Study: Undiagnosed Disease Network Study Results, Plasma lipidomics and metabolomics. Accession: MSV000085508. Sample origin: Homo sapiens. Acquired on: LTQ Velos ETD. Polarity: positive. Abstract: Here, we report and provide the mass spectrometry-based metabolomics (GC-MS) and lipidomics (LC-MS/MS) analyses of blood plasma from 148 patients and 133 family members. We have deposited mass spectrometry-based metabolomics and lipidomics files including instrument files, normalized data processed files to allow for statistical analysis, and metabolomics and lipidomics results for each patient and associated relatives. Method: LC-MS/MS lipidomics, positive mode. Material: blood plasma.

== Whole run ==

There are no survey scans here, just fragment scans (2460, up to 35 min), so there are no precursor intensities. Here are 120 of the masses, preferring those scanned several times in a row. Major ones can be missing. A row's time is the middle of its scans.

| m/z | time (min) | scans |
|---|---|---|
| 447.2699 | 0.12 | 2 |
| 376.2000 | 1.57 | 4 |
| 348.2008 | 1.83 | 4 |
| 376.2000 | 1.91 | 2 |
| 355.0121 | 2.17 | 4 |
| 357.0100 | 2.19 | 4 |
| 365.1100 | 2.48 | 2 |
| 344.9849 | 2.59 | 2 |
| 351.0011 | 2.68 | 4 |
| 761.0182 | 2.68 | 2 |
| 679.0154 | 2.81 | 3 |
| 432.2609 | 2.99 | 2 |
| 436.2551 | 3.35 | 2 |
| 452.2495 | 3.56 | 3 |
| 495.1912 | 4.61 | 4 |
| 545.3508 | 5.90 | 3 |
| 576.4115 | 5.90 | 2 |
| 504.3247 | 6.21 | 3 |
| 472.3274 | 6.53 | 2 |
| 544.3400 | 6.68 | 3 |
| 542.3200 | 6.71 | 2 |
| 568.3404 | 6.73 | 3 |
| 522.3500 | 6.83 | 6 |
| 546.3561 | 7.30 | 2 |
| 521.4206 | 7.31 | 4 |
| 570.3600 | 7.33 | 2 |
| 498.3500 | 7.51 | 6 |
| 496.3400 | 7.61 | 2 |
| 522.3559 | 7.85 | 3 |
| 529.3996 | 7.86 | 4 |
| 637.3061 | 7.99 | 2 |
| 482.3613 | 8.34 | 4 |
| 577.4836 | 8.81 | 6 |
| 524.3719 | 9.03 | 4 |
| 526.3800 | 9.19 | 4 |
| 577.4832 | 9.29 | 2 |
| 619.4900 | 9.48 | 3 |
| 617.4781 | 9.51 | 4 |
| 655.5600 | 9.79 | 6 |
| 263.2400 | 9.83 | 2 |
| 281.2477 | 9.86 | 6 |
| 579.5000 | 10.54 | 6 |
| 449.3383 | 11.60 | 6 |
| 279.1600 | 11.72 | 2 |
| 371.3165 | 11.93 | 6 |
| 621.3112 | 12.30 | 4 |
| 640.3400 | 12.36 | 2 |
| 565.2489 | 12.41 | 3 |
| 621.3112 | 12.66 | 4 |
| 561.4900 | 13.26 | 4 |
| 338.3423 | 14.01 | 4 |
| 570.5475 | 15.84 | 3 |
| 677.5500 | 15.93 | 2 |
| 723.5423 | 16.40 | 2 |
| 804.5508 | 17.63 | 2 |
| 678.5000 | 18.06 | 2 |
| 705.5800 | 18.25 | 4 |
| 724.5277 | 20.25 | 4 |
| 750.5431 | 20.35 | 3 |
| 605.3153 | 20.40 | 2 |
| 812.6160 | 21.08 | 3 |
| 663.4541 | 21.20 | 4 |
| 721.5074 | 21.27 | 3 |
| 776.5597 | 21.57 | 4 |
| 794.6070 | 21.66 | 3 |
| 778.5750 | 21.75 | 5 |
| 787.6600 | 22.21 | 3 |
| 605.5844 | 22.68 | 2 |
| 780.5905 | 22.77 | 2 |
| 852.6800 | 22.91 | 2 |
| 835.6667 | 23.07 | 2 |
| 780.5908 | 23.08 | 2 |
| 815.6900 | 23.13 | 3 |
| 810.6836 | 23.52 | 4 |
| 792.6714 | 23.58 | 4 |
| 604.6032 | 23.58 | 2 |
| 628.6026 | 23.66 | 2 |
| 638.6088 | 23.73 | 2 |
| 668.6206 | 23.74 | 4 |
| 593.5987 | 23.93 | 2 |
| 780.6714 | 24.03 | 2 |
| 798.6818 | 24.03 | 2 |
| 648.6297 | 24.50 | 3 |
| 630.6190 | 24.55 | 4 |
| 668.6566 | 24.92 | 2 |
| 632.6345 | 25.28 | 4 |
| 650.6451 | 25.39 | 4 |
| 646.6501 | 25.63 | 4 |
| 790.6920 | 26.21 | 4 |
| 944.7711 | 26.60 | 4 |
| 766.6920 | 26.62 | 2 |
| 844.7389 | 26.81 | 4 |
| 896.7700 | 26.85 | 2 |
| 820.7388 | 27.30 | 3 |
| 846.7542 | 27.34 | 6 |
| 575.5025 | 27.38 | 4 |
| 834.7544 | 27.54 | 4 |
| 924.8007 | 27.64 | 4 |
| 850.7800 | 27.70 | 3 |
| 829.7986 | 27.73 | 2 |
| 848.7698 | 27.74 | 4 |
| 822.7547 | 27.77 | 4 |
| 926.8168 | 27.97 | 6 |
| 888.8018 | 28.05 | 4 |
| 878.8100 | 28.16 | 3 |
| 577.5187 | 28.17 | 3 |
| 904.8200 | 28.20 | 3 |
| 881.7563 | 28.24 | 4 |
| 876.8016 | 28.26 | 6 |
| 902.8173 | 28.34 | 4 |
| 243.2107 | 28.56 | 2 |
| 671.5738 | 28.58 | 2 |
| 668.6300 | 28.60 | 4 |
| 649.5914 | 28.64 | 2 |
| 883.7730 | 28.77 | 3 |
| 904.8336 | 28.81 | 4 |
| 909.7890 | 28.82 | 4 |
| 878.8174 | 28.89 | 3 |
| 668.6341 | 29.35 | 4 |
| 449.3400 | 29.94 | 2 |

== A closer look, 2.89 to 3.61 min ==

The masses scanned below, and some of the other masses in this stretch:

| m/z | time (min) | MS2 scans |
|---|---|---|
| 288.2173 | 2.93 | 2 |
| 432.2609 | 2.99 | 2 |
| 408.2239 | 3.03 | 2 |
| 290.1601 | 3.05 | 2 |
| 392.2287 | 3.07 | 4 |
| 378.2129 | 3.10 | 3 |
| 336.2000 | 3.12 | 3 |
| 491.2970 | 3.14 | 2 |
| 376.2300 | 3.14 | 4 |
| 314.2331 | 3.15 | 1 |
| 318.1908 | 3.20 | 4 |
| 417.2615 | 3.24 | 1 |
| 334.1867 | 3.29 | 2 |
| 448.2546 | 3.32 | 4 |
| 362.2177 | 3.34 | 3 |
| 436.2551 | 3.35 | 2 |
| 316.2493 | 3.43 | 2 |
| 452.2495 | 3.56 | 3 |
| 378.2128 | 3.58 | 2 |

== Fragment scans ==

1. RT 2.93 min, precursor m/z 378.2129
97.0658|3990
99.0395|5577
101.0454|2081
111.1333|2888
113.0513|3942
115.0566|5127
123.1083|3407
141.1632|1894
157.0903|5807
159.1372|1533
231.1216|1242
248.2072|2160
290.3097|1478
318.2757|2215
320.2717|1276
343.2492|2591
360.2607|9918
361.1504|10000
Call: Small ions: 141.1632 C10H21+, 97.0658 C6H9O+. No formula scored well. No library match.

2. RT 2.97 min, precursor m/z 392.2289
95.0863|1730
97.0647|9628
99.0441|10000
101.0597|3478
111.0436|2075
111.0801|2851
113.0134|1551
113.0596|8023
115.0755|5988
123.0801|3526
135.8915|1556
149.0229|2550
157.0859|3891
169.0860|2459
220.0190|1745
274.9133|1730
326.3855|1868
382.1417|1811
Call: Tentative composition C18H34NO8+. Confidence 0.64.
Fragment ions: 95.0863 C7H11+ | 97.0647 C6H9O+ | 99.0441 C5H7O2+ | 101.0597 C5H9O2+ | 111.0436 C6H7O2+ | 111.0801 C7H11O+ | 113.0596 C6H9O2+ | 115.0755 C6H11O2+ | 123.0801 C8H11O+ | 149.0229 C8H5O3+ | 157.0859 C8H13O3+ | 169.0860 C9H13O3+

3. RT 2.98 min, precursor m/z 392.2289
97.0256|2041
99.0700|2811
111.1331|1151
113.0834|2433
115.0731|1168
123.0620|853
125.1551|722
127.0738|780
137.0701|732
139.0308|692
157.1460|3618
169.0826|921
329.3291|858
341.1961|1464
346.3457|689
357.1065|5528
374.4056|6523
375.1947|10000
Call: Tentative composition C19H30N5O4+. This scan alone may not settle the call.

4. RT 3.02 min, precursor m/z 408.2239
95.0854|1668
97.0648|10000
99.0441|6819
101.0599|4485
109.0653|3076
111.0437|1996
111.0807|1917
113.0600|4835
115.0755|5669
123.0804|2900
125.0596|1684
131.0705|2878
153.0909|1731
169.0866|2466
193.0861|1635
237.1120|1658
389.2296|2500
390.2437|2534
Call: Ranked ion formulas (unconfirmed): C18H34NO9+ 0.52. If right, neutral C18H30O9, [M+NH4]+. Assuming C18H34NO9+: peaks explained: 193.0861 C11H13O3+, 169.0866 C9H13O3+, 153.0909 C9H13O2+, 131.0705 C6H11O3+, 125.0596 C7H9O2+, 123.0804 C8H11O+, 115.0755 C6H11O2+, 113.0600 C6H9O2+, 111.0807 C7H11O+, 111.0437 C6H7O2+, 109.0653 C7H9O+, 101.0599 C5H9O2+, 99.0441 C5H7O2+, 97.0648 C6H9O+, 95.0854 C7H11+. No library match.

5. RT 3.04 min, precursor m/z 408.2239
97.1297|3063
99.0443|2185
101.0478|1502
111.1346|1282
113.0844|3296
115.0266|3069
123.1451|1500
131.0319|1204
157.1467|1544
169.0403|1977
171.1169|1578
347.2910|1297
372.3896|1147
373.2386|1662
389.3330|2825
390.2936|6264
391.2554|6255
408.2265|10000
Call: Small ions: 171.1169 C13H15+. No formula scored well. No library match.

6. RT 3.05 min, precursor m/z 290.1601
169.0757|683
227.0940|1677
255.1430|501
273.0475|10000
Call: Ion formula C13H24NO6+; adduct and structure open. This scan alone may not settle the call. Some main peaks are unassigned, so the spectrum may be mixed.

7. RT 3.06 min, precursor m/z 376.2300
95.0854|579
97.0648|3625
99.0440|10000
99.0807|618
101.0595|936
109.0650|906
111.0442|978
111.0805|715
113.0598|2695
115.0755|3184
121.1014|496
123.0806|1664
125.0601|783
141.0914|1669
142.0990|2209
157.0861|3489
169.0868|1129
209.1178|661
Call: Small ions: 141.0914 C8H13O2+, 125.0601 C7H9O2+, 99.0807 C6H11O+, 95.0854 C7H11+. No formula scored well. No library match.

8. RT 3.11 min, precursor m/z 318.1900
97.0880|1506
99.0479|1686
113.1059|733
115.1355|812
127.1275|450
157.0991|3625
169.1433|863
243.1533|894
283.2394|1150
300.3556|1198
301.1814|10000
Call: Ion formula C15H28NO6+; adduct and structure open. This scan alone may not settle the call. Some main peaks are unassigned, so the spectrum may be mixed.

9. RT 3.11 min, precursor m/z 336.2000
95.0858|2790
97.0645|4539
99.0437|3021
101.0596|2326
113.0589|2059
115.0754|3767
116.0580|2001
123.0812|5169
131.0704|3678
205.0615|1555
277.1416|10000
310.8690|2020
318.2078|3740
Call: Tentative composition C15H30NO7+. This ion alone may not settle the call. Confidence 0.54.
Fragment ions: 95.0858 C7H11+ | 97.0645 C6H9O+ | 99.0437 C5H7O2+ | 101.0596 C5H9O2+ | 113.0589 C6H9O2+ | 115.0754 C6H11O2+ | 123.0812 C8H11O+ | 131.0704 C6H11O3+

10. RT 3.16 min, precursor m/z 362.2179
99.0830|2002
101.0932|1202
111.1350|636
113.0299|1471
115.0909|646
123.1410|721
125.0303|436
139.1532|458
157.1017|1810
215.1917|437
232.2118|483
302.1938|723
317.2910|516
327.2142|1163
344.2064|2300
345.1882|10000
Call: Ion formula C17H32NO7+; adduct and structure open. This scan alone may not settle the call.

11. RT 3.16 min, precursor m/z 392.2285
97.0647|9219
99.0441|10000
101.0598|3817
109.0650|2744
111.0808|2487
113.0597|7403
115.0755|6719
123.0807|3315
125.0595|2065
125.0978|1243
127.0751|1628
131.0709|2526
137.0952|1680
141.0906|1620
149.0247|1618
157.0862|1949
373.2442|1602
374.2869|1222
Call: Tentative composition C18H34NO8+. Confidence 0.64.
Fragment ions: 97.0647 C6H9O+ | 99.0441 C5H7O2+ | 101.0598 C5H9O2+ | 109.0650 C7H9O+ | 111.0808 C7H11O+ | 113.0597 C6H9O2+ | 115.0755 C6H11O2+ | 123.0807 C8H11O+ | 125.0595 C7H9O2+ | 127.0751 C7H11O2+ | 131.0709 C6H11O3+ | 141.0906 C8H13O2+ | 157.0862 C8H13O3+

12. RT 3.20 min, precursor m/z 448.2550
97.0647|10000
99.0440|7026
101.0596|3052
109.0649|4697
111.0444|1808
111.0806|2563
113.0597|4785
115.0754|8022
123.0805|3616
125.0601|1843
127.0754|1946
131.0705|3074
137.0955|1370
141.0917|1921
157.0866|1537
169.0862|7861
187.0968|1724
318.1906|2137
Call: Tentative composition C21H38NO9+. Confidence 0.59.
Fragment ions: 97.0647 C6H9O+ | 99.0440 C5H7O2+ | 101.0596 C5H9O2+ | 109.0649 C7H9O+ | 111.0444 C6H7O2+ | 111.0806 C7H11O+ | 113.0597 C6H9O2+ | 115.0754 C6H11O2+ | 123.0805 C8H11O+ | 125.0601 C7H9O2+ | 127.0754 C7H11O2+ | 131.0705 C6H11O3+ | 137.0955 C9H13O+ | 141.0917 C8H13O2+ | 157.0866 C8H13O3+ | 169.0862 C9H13O3+ | 187.0968 C9H15O4+ | 318.1906 C15H28NO6+

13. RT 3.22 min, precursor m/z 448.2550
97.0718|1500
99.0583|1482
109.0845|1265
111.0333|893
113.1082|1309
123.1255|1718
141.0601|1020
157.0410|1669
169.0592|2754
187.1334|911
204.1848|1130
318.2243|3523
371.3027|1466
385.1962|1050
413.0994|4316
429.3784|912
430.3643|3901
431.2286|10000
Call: Precursor loses NH3 to 431.2286. Small ions: 113.1082 C6H13N2+. No formula scored well. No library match.

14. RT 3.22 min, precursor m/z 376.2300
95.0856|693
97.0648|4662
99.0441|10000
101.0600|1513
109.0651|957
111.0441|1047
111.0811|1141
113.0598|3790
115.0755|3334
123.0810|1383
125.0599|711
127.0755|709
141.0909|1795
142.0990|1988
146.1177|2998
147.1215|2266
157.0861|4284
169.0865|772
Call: Ranked ion formulas (unconfirmed): C16H35NNaO7+ 0.77. If right, neutral C16H35NO7, [M+Na]+. Assuming C16H35NNaO7+: peaks explained: 169.0865 C9H13O3+, 157.0861 C8H13O3+, 146.1177 C7H16NO2+, 141.0909 C8H13O2+, 127.0755 C7H11O2+, 125.0599 C7H9O2+, 123.0810 C8H11O+, 115.0755 C6H11O2+, 113.0598 C6H9O2+, 111.0811 C7H11O+, 111.0441 C6H7O2+, 109.0651 C7H9O+, 101.0600 C5H9O2+, 99.0441 C5H7O2+, 97.0648 C6H9O+, 95.0856 C7H11+. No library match.

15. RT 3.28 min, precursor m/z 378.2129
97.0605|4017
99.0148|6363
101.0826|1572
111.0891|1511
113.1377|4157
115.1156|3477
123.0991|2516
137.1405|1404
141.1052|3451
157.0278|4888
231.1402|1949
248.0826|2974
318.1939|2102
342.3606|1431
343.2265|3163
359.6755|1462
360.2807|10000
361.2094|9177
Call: Tentative composition C17H32NO8+. This scan alone may not settle the call.

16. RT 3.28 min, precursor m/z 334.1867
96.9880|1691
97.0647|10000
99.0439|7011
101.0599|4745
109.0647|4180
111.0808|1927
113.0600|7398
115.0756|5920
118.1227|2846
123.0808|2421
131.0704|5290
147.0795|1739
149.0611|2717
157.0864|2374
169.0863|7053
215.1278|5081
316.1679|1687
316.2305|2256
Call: Ion formula C15H28NO7+; adduct and structure open. This scan alone may not settle the call. Confidence 0.95.
Fragment ions: 97.0647 C6H9O+ | 99.0439 C5H7O2+ | 101.0599 C5H9O2+ | 109.0647 C7H9O+ | 111.0808 C7H11O+ | 113.0600 C6H9O2+ | 115.0756 C6H11O2+ | 123.0808 C8H11O+ | 131.0704 C6H11O3+ | 157.0864 C8H13O3+ | 169.0863 C9H13O3+ | 215.1278 C11H19O4+

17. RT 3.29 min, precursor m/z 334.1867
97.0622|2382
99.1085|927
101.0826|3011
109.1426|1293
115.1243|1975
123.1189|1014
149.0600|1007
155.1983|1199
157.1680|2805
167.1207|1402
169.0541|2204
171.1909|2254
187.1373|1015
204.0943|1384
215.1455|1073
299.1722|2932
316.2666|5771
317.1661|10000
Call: Tentative composition C15H28NO7+. This scan alone may not settle the call. Some main peaks are unassigned, so the spectrum may be mixed.

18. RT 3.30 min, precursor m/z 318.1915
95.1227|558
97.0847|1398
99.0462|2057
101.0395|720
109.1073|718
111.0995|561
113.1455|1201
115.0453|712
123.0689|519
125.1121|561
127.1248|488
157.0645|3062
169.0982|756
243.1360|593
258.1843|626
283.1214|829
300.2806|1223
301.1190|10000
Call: Ion formula C15H28NO6+; adduct and structure open. This scan alone may not settle the call. Some main peaks are unassigned, so the spectrum may be mixed.

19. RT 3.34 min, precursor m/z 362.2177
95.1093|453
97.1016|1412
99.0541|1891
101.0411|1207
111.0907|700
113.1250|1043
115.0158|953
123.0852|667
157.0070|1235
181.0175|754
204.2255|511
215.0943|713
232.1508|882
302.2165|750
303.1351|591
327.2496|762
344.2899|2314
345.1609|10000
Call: Tentative composition C17H32NO7+. This scan alone may not settle the call. Some main peaks are unassigned, so the spectrum may be mixed.

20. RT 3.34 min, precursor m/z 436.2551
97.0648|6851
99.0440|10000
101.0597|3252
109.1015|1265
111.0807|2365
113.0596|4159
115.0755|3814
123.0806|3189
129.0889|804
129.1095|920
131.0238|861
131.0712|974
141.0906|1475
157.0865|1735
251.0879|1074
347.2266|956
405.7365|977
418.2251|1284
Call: Tentative composition C20H38NO9+. This scan alone may not settle the call. Confidence 0.73.
Fragment ions: 97.0648 C6H9O+ | 99.0440 C5H7O2+ | 101.0597 C5H9O2+ | 109.1015 C8H13+ | 111.0807 C7H11O+ | 113.0596 C6H9O2+ | 115.0755 C6H11O2+ | 123.0806 C8H11O+ | 131.0712 C6H11O3+ | 141.0906 C8H13O2+ | 157.0865 C8H13O3+

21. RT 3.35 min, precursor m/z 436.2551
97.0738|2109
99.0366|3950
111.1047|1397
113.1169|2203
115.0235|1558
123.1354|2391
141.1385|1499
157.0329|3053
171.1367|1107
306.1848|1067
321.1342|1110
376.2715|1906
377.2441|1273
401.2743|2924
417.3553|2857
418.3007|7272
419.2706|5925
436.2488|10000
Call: Tentative composition C20H38NO9+. This scan alone may not settle the call.

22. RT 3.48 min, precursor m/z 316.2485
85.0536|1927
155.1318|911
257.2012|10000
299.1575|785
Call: Tentative composition C17H34NO4+. This scan alone may not settle the call.

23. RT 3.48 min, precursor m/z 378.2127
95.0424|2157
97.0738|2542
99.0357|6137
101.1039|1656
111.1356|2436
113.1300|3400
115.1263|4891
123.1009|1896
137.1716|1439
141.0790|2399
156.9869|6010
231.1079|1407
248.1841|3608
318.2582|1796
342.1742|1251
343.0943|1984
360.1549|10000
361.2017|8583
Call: Tentative composition C17H32NO8+. This scan alone may not settle the call. Some main peaks are unassigned, so the spectrum may be mixed.

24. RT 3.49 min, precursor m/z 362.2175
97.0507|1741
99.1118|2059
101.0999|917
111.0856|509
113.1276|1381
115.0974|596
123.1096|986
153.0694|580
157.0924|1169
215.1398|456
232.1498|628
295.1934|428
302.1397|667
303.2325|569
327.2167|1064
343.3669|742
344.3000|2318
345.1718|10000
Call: Ion formula C17H32NO7+; adduct and structure open. This scan alone may not settle the call. Some main peaks are unassigned, so the spectrum may be mixed.

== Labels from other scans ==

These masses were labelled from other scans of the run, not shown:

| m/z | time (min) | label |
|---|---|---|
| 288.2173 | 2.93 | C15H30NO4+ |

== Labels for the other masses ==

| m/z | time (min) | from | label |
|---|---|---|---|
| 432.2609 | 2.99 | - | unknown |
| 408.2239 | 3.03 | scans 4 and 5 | unknown |
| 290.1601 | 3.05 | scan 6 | probably C13H24NO6+ (the spectrum may be mixed) |
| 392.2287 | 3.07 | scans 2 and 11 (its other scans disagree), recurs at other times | tentatively C18H34NO8+ (perhaps background, or a peak's tail) |
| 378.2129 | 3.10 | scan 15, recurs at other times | tentatively C17H32NO8+ (perhaps background, or a peak's tail) |
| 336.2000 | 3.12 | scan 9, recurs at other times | tentatively C15H30NO7+ (perhaps background, or a peak's tail) |
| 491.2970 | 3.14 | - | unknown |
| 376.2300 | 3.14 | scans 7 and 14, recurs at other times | unknown (perhaps background, or a peak's tail) |
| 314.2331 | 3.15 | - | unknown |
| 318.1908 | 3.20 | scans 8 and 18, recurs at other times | probably C15H28NO6+ (the spectrum may be mixed) (perhaps background, or a peak's tail) |
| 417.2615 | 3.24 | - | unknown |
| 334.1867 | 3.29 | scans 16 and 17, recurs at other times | probably C15H28NO7+ (perhaps background, or a peak's tail) |
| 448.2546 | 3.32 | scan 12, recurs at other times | tentatively C21H38NO9+ (perhaps background, or a peak's tail) |
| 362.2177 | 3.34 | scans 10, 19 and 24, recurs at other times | probably C17H32NO7+ (perhaps background, or a peak's tail) |
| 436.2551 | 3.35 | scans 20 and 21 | tentatively C20H38NO9+ |
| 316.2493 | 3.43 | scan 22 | tentatively C17H34NO4+ |
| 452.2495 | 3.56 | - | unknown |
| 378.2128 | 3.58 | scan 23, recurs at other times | tentatively C17H32NO8+ (the spectrum may be mixed) (perhaps background, or a peak's tail) |